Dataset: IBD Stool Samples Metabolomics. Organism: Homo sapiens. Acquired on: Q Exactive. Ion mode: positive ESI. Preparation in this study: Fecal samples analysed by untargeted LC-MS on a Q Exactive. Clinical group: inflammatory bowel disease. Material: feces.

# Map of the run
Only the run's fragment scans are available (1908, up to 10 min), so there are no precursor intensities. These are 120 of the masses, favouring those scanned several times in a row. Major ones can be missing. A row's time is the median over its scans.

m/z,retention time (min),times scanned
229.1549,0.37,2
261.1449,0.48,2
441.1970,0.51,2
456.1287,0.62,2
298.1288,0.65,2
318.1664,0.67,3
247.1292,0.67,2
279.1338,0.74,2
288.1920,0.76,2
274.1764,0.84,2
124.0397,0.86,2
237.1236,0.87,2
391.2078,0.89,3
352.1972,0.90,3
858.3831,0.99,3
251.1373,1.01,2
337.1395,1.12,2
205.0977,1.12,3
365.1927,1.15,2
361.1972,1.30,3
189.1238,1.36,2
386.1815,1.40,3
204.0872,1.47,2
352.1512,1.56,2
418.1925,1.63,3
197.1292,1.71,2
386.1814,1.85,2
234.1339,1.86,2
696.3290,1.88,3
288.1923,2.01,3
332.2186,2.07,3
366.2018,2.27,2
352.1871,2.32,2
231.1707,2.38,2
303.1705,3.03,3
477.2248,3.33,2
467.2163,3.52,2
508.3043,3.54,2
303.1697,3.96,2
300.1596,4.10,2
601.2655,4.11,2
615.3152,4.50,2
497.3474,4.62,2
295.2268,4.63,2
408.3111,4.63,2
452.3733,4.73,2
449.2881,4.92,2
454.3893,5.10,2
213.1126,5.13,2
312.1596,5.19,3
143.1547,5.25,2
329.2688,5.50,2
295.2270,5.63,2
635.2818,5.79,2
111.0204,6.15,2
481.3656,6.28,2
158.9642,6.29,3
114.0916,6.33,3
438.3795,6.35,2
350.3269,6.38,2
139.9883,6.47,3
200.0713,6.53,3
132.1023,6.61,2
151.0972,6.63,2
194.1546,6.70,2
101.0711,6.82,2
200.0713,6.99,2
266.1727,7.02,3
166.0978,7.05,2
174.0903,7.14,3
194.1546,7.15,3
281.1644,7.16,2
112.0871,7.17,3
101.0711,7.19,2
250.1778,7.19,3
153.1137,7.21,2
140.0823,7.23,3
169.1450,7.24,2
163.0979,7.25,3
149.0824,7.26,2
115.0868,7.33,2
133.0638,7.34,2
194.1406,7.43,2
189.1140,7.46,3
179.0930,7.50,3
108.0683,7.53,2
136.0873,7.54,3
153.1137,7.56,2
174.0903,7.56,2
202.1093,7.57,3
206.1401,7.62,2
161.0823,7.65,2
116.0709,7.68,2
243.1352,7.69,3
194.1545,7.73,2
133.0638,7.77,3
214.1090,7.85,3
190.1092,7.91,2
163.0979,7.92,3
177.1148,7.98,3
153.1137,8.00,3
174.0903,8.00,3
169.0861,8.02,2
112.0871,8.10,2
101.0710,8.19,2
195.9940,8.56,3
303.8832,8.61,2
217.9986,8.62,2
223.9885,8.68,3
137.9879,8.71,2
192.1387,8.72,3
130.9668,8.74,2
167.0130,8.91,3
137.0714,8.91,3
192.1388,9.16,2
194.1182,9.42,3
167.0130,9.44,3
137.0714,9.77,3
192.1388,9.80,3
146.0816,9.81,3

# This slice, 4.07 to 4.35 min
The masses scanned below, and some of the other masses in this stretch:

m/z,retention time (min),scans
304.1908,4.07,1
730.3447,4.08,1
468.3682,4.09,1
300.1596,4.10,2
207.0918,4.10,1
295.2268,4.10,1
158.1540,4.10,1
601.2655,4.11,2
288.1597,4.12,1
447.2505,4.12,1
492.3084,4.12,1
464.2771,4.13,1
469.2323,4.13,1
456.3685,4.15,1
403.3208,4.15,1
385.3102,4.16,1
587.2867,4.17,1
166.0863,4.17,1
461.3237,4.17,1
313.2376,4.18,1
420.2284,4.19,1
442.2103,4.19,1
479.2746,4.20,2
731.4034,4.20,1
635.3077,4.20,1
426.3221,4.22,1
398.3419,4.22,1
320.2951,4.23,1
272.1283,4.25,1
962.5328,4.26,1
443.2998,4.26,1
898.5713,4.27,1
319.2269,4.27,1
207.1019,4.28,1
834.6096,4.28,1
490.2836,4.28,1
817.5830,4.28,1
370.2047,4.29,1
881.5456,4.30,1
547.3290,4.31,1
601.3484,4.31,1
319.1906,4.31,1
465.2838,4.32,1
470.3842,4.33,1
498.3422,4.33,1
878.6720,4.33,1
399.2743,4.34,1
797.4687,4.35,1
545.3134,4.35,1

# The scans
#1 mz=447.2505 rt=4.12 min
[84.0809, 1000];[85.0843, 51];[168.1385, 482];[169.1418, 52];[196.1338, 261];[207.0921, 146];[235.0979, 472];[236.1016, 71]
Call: [M+H]+ of C25H30N6O2, probably CCCCC(=O)NC1(C(=O)NCc2ccc(-c3ccccc3-c3nn[nH]n3)cc2)CCCC1.
Assigned peaks:
- 84.0809 C5H10N+
- 168.1385 C10H18NO+
- 196.1338 C11H18NO2+
- 207.0921 C14H11N2+
- 235.0979 C14H11N4+
Chance of each structure for C25H30N6O2 [M+H]+:
- CCCCC(=O)NC1(C(=O)NCc2ccc(-c3ccccc3-c3nn[nH]n3)cc2)CCCC1, p=0.76
- none of these, p=0.24

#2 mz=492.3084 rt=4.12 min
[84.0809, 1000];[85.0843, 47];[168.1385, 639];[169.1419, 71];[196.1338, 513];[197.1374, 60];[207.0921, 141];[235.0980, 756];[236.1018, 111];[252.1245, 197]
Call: Small ions: 168.1385 C10H18NO+, 84.0809 C5H10N+. Possible markers: 84.0809 (lysine or pipecolate immonium). No formula scored well. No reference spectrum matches.

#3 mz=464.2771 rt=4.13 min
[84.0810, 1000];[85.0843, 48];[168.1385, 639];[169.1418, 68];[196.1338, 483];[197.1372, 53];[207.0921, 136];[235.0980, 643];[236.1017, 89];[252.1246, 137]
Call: Comes out with scan 1, and together they fit one molecule, C25H30N6O2, as [M+H]+ there and [M+NH4]+ here. [M+NH4]+ of C25H30N6O2, probably CCCCC(=O)NC1(C(=O)NCc2ccc(-c3ccccc3-c3nn[nH]n3)cc2)CCCC1. Likely class: Benzene and substituted derivatives.
Assigned peaks:
- 84.0810 C5H10N+
- 168.1385 C10H18NO+
- 196.1338 C11H18NO2+
- 207.0921 C14H11N2+
- 235.0980 C14H11N4+
- 252.1246 C14H14N5+
Chance of each structure for C25H30N6O2 [M+NH4]+:
- CCCCC(=O)NC1(C(=O)NCc2ccc(-c3ccccc3-c3nn[nH]n3)cc2)CCCC1, p=0.74
- none of these, p=0.26

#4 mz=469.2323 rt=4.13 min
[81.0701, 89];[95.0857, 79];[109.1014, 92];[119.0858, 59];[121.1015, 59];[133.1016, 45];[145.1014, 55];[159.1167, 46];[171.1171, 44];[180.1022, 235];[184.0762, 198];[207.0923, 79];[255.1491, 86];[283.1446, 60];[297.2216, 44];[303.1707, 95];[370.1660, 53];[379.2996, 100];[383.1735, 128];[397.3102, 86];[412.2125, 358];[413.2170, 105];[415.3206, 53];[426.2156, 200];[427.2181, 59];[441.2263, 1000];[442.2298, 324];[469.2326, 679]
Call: Appears at about the same time as scan 1, and the two masses fit one molecule, C25H30N6O2, as [M+H]+ there and [M+Na]+ here. That would make the ion C25H30N6NaO2+.

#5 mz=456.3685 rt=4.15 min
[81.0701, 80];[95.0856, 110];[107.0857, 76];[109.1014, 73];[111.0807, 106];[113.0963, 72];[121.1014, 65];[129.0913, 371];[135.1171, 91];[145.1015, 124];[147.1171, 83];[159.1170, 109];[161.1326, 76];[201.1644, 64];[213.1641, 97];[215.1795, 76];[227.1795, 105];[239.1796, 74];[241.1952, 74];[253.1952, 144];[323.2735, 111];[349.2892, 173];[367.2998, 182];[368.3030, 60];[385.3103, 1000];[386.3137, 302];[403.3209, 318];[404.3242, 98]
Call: Tentatively CC(O)C(O)CCC(C)C1CCC2C3C(O)CC4CC(O)CCC4(C)C3CC(O)C12C or a related isomer (C26H46O5, [M+NH4]+).
Assigned peaks:
- 81.0701 C6H9+
- 95.0856 C7H11+
- 107.0857 C8H11+
- 109.1014 C8H13+
- 111.0807 C7H11O+
- 113.0963 C7H13O+
- 121.1014 C9H13+
- 129.0913 C7H13O2+
- 135.1171 C10H15+
- 145.1015 C11H13+
- 147.1171 C11H15+
- 159.1170 C12H15+
- 161.1326 C12H17+
- 201.1644 C15H21+
- 213.1641 C16H21+
- 215.1795 C16H23+
- 227.1795 C17H23+
- 239.1796 C18H23+
- 241.1952 C18H25+
- 323.2735 C24H35+
- 367.2998 C26H39O+
- 385.3103 C26H41O2+
- 403.3209 C26H43O3+ (loss of 2 H2O + NH3)
Chance of each structure for C26H46O5 [M+NH4]+:
- CC(O)C(O)CCC(C)C1CCC2C3C(O)CC4CC(O)CCC4(C)C3CC(O)C12C, p=0.22
- CC(CCC(O)CCO)C1CCC2C3C(O)CC4CC(O)CCC4(C)C3CC(O)C12C, p=0.13
- none of these, p=0.65

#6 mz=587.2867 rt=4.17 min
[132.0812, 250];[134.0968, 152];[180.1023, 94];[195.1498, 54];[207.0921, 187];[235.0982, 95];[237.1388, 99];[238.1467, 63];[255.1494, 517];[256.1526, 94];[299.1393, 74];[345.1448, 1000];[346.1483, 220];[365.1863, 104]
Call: Likely formula C33H38N4O6 ([M+H]+, ion C33H39N4O6+).
Assigned peaks:
- 132.0812 C9H10N+
- 134.0968 C9H12N+
- 180.1023 C10H14NO2+
- 195.1498 C11H19N2O+
- 207.0921 C14H11N2+
- 235.0982 C14H11N4+
- 237.1388 C16H17N2+
- 255.1494 C16H19N2O+
- 299.1393 C17H19N2O3+
- 345.1448 C18H21N2O5+
- 365.1863 C22H25N2O3+

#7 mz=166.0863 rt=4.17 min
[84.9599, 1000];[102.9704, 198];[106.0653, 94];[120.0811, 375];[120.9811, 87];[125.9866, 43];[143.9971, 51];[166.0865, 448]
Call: The ion is C9H12NO2+. Much of the strong signal is not assigned to this ion.

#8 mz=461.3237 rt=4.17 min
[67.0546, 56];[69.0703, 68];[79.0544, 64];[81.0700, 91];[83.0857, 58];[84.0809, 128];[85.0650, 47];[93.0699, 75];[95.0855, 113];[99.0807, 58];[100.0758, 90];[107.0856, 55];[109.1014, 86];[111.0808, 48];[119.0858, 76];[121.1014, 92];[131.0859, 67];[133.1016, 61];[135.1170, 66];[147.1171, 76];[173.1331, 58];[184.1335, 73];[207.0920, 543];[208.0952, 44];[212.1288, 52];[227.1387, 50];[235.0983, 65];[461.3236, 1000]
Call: Comes out with scan 5, and together they fit one molecule, C26H46O5, as [M+NH4]+ there and [M+Na]+ here. From this scan alone: Small ions: 173.1331 C13H17+, 147.1171 C11H15+, 135.1170 C10H15+, 133.1016 C10H13+, 131.0859 C10H11+, 121.1014 C9H13+, 119.0858 C9H11+, 111.0808 C7H11O+, 109.1014 C8H13+, 107.0856 C8H11+, 100.0758 C5H10NO+, 99.0807 C6H11O+, 95.0855 C7H11+, 93.0699 C7H9+, 85.0650 C5H9O+, 84.0809 C5H10N+, 83.0857 C6H11+, 81.0700 C6H9+, 79.0544 C6H7+, 69.0703 C5H9+, 67.0546 C5H7+. Possible markers: 84.0809 (lysine or pipecolate immonium). No formula scored well. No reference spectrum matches.

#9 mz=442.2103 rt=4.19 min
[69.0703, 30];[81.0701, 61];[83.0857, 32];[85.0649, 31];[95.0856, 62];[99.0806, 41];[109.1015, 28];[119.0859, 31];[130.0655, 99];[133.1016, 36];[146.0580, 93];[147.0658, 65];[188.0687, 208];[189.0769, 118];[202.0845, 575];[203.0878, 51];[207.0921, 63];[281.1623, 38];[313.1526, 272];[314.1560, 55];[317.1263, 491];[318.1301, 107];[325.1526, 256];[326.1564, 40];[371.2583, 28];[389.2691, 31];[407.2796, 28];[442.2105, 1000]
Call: Likely formula C25H29N3O3 ([M+Na]+, ion C25H29N3NaO3+).
Assigned peaks:
- 69.0703 C5H9+
- 81.0701 C6H9+
- 83.0857 C6H11+
- 85.0649 C5H9O+
- 95.0856 C7H11+
- 99.0806 C6H11O+
- 109.1015 C8H13+
- 119.0859 C9H11+
- 130.0655 C9H8N+
- 133.1016 C10H13+
- 146.0580 C7H9NNaO+
- 188.0687 C9H11NNaO2+
- 189.0769 C9H12NNaO2+•
- 202.0845 C10H13NNaO2+
- 207.0921 C14H11N2+
- 281.1623 C16H22N2NaO+
- 313.1526 C16H22N2NaO3+
- 317.1263 C18H18N2NaO2+
- 325.1526 C17H22N2NaO3+
- 442.2105 precursor

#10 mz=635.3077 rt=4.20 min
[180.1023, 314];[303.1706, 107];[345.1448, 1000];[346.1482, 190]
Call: Likely formula C34H42N4O8 ([M+H]+, ion C34H43N4O8+). Likely class: Tetrapyrroles and derivatives.
Assigned peaks:
- 180.1023 C10H14NO2+
- 303.1706 C17H23N2O3+
- 345.1448 C18H21N2O5+

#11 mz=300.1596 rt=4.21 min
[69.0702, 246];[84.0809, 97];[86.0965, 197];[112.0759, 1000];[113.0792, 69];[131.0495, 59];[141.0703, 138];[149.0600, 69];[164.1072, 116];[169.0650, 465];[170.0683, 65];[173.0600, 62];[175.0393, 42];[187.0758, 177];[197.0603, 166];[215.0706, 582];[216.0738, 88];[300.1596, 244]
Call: Tentatively O=C(C=CC=CC=Cc1ccc(O)c(O)c1)N1CCCCC1 (C18H21NO3, [M+H]+).
Assigned peaks:
- 69.0702 C5H9+
- 84.0809 C5H10N+
- 86.0965 C5H12N+
- 112.0759 C6H10NO+
- 131.0495 C9H7O+
- 141.0703 C11H9+
- 149.0600 C9H9O2+
- 164.1072 C10H14NO+
- 169.0650 C12H9O+
- 173.0600 C11H9O2+
- 175.0393 C10H7O3+
- 187.0758 C12H11O2+
- 197.0603 C13H9O2+
- 215.0706 C13H11O3+ (loss of C5H11N)
- 300.1596 precursor
Chance of each structure for C18H21NO3 [M+H]+:
- O=C(C=CC=CC=Cc1ccc(O)c(O)c1)N1CCCCC1, p=0.56
- none of these, p=0.44

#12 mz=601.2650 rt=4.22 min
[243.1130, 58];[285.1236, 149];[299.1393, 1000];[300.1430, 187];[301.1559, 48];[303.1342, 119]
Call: The ion is C33H37N4O7+.
Assigned peaks:
- 243.1130 C14H15N2O2+
- 285.1236 C16H17N2O3+
- 299.1393 C17H19N2O3+
- 301.1559 C17H21N2O3+
- 303.1342 C16H19N2O4+

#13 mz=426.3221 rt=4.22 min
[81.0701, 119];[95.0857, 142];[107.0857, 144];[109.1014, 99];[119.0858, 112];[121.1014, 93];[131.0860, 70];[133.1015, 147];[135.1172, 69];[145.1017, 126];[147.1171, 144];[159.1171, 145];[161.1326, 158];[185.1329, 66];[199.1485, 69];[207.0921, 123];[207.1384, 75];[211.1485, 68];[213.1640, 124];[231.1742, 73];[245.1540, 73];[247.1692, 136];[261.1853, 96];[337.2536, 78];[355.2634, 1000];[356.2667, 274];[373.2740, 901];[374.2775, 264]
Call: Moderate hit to cholic acid, CC(CCC(=O)O)C1CCC2C3C(O)CC4CC(O)CCC4(C)C3CC(O)C12C; C24H40O5 as [M+NH4]+. The formula is firmer than the structure.
Assigned peaks:
- 81.0701 C6H9+
- 95.0857 C7H11+
- 107.0857 C8H11+
- 119.0858 C9H11+
- 121.1014 C9H13+
- 131.0860 C10H11+
- 133.1015 C10H13+
- 135.1172 C10H15+
- 145.1017 C11H13+
- 147.1171 C11H15+
- 159.1171 C12H15+
- 161.1326 C12H17+
- 185.1329 C14H17+
- 199.1485 C15H19+
- 213.1640 C16H21+
- 337.2536 C24H33O+
- 355.2634 C24H35O2+
- 373.2740 C24H37O3+ (loss of 2 H2O + NH3)

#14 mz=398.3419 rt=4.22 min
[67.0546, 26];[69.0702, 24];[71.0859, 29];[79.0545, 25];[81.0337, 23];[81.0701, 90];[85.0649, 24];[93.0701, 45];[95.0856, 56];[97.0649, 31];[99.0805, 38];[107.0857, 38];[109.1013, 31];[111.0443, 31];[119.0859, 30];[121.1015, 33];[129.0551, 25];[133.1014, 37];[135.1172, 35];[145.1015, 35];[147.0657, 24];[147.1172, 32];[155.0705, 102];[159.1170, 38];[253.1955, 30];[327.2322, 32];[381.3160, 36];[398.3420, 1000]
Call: Best ion formula, uncertain: C27H44NO+.
Assigned peaks:
- 67.0546 C5H7+
- 69.0702 C5H9+
- 71.0859 C5H11+
- 79.0545 C6H7+
- 81.0337 C5H5O+
- 81.0701 C6H9+
- 85.0649 C5H9O+
- 93.0701 C7H9+
- 95.0856 C7H11+
- 97.0649 C6H9O+
- 99.0805 C6H11O+
- 107.0857 C8H11+
- 109.1013 C8H13+
- 119.0859 C9H11+
- 121.1015 C9H13+
- 133.1014 C10H13+
- 135.1172 C10H15+
- 145.1015 C11H13+
- 147.1172 C11H15+
- 159.1170 C12H15+
- 253.1955 C19H25+
- 381.3160 C27H41O+ (loss of NH3)
- 398.3420 precursor
Chance of each structure for C27H43NO [M+H]+:
- Solanidine, CC1CCC2C(C)C3C(CC4C5CC=C6CC(O)CCC6(C)C5CCC43C)N2C1, p=0.10
- none of these, p=0.90

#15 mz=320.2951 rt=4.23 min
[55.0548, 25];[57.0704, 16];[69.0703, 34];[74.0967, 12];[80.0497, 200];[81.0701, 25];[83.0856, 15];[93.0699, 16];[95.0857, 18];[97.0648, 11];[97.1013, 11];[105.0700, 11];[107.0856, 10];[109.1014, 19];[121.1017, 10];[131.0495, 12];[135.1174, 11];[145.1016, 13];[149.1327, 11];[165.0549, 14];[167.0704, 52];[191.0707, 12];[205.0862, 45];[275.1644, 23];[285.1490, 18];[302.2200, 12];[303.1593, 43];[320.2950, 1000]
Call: Best ion formula, uncertain: C21H38NO+.
Assigned peaks:
- 55.0548 C4H7+
- 57.0704 C4H9+
- 69.0703 C5H9+
- 74.0967 C4H12N+
- 80.0497 C5H6N+
- 81.0701 C6H9+
- 83.0856 C6H11+
- 93.0699 C7H9+
- 95.0857 C7H11+
- 97.0648 C6H9O+
- 97.1013 C7H13+
- 105.0700 C8H9+
- 107.0856 C8H11+
- 109.1014 C8H13+
- 121.1017 C9H13+
- 135.1174 C10H15+
- 145.1016 C11H13+
- 149.1327 C11H17+
- 320.2950 precursor

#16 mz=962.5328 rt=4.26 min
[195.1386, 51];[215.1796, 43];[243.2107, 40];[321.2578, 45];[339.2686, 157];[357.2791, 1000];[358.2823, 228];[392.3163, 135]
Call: [2M+NH4]+ of C24H40O7S; probably CC(CCC(=O)O)C1CCC2C3CCC4CC(OS(=O)(=O)O)CCC4(C)C3CC(O)C12C or a near isomer. Another ion of the same compound would help confirm this.
Assigned peaks:
- 195.1386 C12H19O2+
- 215.1796 C16H23+
- 243.2107 C18H27+
- 321.2578 C24H33+
- 339.2686 C24H35O+
- 357.2791 C24H37O2+
- 392.3163 C24H42NO3+

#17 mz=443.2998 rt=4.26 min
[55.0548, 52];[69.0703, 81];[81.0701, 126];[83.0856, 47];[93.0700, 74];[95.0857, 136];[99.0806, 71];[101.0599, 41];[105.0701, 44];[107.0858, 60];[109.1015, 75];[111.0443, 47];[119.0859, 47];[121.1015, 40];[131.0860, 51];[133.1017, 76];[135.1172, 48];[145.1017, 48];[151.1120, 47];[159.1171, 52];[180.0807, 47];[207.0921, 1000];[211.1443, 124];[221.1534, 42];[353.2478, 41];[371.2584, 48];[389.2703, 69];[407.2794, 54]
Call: Small ions: 159.1171 C12H15+, 133.1017 C10H13+, 131.0860 C10H11+, 109.1015 C8H13+, 107.0858 C8H11+, 99.0806 C6H11O+, 95.0857 C7H11+, 93.0700 C7H9+, 81.0701 C6H9+, 69.0703 C5H9+, 55.0548 C4H7+. No formula scored well. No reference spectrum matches.

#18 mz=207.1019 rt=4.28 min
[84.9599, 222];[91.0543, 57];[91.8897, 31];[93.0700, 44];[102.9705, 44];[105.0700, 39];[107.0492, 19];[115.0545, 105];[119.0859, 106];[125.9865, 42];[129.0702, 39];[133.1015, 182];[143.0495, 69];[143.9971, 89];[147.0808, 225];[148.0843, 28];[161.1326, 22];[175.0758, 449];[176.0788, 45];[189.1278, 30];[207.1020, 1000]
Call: Best ion formula, uncertain: C12H15O3+. May be an in-source fragment.
Assigned peaks:
- 91.0543 C7H7+
- 93.0700 C7H9+
- 105.0700 C8H9+
- 107.0492 C7H7O+
- 115.0545 C9H7+ (loss of C3H8O3)
- 119.0859 C9H11+ (loss of C3H4O3)
- 129.0702 C10H9+ (loss of C2H6O3)
- 133.1015 C10H13+ (loss of C2H2O3)
- 143.0495 C10H7O+
- 147.0808 C10H11O+ (loss of C2H4O2)
- 175.0758 C11H11O2+ (loss of CH4O)
- 207.1020 precursor

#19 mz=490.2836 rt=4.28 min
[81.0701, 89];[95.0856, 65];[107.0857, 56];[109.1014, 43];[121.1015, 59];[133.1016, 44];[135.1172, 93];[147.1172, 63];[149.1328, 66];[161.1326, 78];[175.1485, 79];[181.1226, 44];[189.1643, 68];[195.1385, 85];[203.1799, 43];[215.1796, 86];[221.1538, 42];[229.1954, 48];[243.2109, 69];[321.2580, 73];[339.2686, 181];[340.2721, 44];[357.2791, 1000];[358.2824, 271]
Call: Comes out with scan 16, and the two masses fit one molecule, C24H40O7S, as [2M+NH4]+ there and [M+NH4]+ here. That would make the ion C24H44NO7S+.

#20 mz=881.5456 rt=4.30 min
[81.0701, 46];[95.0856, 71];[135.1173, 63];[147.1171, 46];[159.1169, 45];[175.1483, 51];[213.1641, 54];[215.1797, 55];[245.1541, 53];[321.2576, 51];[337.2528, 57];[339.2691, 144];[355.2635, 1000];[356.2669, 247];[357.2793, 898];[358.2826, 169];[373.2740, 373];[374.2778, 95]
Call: Small ions: 135.1173 C10H15+, 95.0856 C7H11+. No formula scored well. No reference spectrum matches.

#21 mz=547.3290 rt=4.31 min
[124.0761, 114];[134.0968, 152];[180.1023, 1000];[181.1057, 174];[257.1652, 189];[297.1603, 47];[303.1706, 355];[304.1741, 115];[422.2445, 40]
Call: Best ion formula, uncertain: C32H43N4O4+.
Assigned peaks:
- 124.0761 C7H10NO+
- 134.0968 C9H12N+
- 180.1023 C10H14NO2+
- 257.1652 C16H21N2O+
- 297.1603 C18H21N2O2+
- 303.1706 C17H23N2O3+
- 422.2445 C25H32N3O3+

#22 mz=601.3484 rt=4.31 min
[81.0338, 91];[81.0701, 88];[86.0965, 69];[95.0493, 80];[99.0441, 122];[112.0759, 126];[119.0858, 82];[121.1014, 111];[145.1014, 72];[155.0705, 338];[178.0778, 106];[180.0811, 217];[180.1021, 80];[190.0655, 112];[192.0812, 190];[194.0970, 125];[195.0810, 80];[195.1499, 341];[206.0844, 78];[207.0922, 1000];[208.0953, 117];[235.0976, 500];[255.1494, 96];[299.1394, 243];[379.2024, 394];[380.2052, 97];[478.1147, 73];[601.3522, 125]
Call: Small ions: 155.0705 C8H11O3+, 145.1014 C11H13+, 121.1014 C9H13+, 119.0858 C9H11+, 112.0759 C6H10NO+, 99.0441 C5H7O2+, 95.0493 C6H7O+, 86.0965 C5H12N+, 81.0701 C6H9+, 81.0338 C5H5O+. Tentative formulas, best first: C33H49N2O8+, score 0.37. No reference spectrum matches.

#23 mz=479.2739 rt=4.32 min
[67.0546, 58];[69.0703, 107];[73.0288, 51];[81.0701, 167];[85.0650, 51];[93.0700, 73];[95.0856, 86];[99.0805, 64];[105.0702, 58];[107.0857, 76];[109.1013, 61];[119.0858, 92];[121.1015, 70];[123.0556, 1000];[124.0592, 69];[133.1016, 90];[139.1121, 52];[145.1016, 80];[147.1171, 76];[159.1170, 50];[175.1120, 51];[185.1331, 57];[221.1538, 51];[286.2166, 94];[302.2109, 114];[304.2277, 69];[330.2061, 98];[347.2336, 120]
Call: Small ions: 159.1170 C12H15+, 147.1171 C11H15+, 145.1016 C11H13+, 139.1121 C9H15O+, 133.1016 C10H13+, 123.0556 C6H7N2O+, 121.1015 C9H13+, 119.0858 C9H11+, 109.1013 C8H13+, 107.0857 C8H11+, 105.0702 C8H9+, 99.0805 C6H11O+, 95.0856 C7H11+, 93.0700 C7H9+, 85.0650 C5H9O+, 81.0701 C6H9+, 73.0288 C3H5O2+, 69.0703 C5H9+, 67.0546 C5H7+. No formula scored well. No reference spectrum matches.

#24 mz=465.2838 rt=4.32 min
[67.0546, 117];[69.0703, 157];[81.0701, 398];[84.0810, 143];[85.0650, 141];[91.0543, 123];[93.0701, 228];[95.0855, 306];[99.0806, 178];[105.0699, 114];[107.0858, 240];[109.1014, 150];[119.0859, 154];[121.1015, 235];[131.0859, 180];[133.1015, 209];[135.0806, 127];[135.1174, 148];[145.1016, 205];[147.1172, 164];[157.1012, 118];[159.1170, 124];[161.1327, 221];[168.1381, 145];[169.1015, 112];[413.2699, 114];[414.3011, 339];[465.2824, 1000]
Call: Small ions: 169.1015 C13H13+, 161.1327 C12H17+, 159.1170 C12H15+, 157.1012 C12H13+, 147.1172 C11H15+, 145.1016 C11H13+, 135.1174 C10H15+, 135.0806 C9H11O+, 133.1015 C10H13+, 131.0859 C10H11+, 121.1015 C9H13+, 119.0859 C9H11+, 109.1014 C8H13+, 107.0858 C8H11+, 105.0699 C8H9+, 99.0806 C6H11O+, 95.0855 C7H11+, 93.0701 C7H9+, 91.0543 C7H7+, 85.0650 C5H9O+, 84.0810 C5H10N+, 81.0701 C6H9+, 69.0703 C5H9+, 67.0546 C5H7+. Possible markers: 91.0543 (benzyl or tropylium), 84.0810 (lysine or pipecolate immonium). No formula scored well. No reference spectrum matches.

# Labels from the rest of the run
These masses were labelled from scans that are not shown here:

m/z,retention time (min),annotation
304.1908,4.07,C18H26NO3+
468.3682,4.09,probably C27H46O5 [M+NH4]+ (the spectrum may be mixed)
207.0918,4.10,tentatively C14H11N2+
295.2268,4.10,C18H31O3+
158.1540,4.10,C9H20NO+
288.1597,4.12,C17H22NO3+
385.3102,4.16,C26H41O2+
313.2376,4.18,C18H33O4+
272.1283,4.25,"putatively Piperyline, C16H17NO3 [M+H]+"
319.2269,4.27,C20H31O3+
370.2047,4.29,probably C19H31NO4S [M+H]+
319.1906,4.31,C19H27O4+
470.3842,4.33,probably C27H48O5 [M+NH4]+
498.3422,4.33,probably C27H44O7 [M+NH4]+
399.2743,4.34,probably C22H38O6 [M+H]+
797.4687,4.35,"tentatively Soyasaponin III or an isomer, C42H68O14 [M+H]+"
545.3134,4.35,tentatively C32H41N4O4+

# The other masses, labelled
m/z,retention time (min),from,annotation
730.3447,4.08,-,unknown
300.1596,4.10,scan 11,"tentatively O=C(C=CC=CC=Cc1ccc(O)c(O)c1)N1CCCCC1, C18H21NO3 [M+H]+"
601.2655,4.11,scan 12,C33H37N4O7+
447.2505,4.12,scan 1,"likely CCCCC(=O)NC1(C(=O)NCc2ccc(-c3ccccc3-c3nn[nH]n3)cc2)CCCC1, C25H30N6O2 [M+H]+"
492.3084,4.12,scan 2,unknown
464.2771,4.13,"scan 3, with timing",probably [M+NH4]+ of the molecule that gives 447.2505 (C25H30N6O2)
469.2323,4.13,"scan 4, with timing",probably [M+Na]+ of the molecule that gives 447.2505 (C25H30N6O2)
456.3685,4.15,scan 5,"tentatively CC(O)C(O)CCC(C)C1CCC2C3C(O)CC4CC(O)CCC4(C)C3CC(O)C12C or an isomer, C26H46O5 [M+NH4]+"
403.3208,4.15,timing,probably [M+H-2H2O]+ of the molecule that gives 456.3685 (C26H46O5)
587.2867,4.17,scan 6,probably C33H38N4O6 [M+H]+
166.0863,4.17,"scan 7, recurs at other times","probably C9H12NO2+ (the spectrum may be mixed) (perhaps background, or a peak's tail)"
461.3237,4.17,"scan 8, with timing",probably [M+Na]+ of the molecule that gives 456.3685 (C26H46O5)
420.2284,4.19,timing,probably [M+H]+ of the molecule that gives 442.2103 (C25H29N3O3)
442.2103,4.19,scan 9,probably C25H29N3O3 [M+Na]+
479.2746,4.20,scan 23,unknown
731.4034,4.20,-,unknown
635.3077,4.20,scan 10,probably C34H42N4O8 [M+H]+
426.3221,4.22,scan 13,"tentatively cholic acid or an isomer, C24H40O5 [M+NH4]+"
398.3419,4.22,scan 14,tentatively C27H44NO+
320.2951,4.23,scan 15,tentatively C21H38NO+
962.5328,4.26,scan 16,"likely CC(CCC(=O)O)C1CCC2C3CCC4CC(OS(=O)(=O)O)CCC4(C)C3CC(O)C12C or an isomer, C24H40O7S [2M+NH4]+"
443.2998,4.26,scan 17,unknown
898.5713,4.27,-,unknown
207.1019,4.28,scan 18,tentatively C12H15O3+
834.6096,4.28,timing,probably [2M+NH4]+ of the molecule that gives 426.3221 (tentatively cholic acid or an isomer)
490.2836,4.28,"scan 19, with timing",probably [M+NH4]+ of the molecule that gives 962.5328 (C24H40O7S)
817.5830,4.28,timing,probably [2M+H]+ of the molecule that gives 426.3221 (tentatively cholic acid or an isomer)
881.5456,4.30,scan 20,unknown
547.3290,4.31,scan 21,tentatively C32H43N4O4+
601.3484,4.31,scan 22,unknown
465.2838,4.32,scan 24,unknown
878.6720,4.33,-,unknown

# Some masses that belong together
- At 4.12 min, 3 masses probably come from one molecule, likely CCCCC(=O)NC1(C(=O)NCc2ccc(-c3ccccc3-c3nn[nH]n3)cc2)CCCC1 (C25H30N6O2): 447.2505 [M+H]+, 469.2323 [M+Na]+ and 464.2771 [M+NH4]+.
- At 4.15 min, 3 masses probably come from one molecule, tentatively CC(O)C(O)CCC(C)C1CCC2C3C(O)CC4CC(O)CCC4(C)C3CC(O)C12C or an isomer (C26H46O5): 456.3685 [M+NH4]+, 461.3237 [M+Na]+ and 403.3208 [M+H-2H2O]+.
- At 4.19 min, 2 masses probably come from one molecule, C25H29N3O3: 442.2103 [M+Na]+ and 420.2284 [M+H]+.
- At 4.22 min, 3 masses probably come from one molecule, tentatively cholic acid or an isomer (C24H40O5): 426.3221 [M+NH4]+, 817.5830 [2M+H]+ and 834.6096 [2M+NH4]+.
- At 4.26 min, 2 masses probably come from one molecule, likely CC(CCC(=O)O)C1CCC2C3CCC4CC(OS(=O)(=O)O)CCC4(C)C3CC(O)C12C or an isomer (C24H40O7S): 962.5328 [2M+NH4]+ and 490.2836 [M+NH4]+.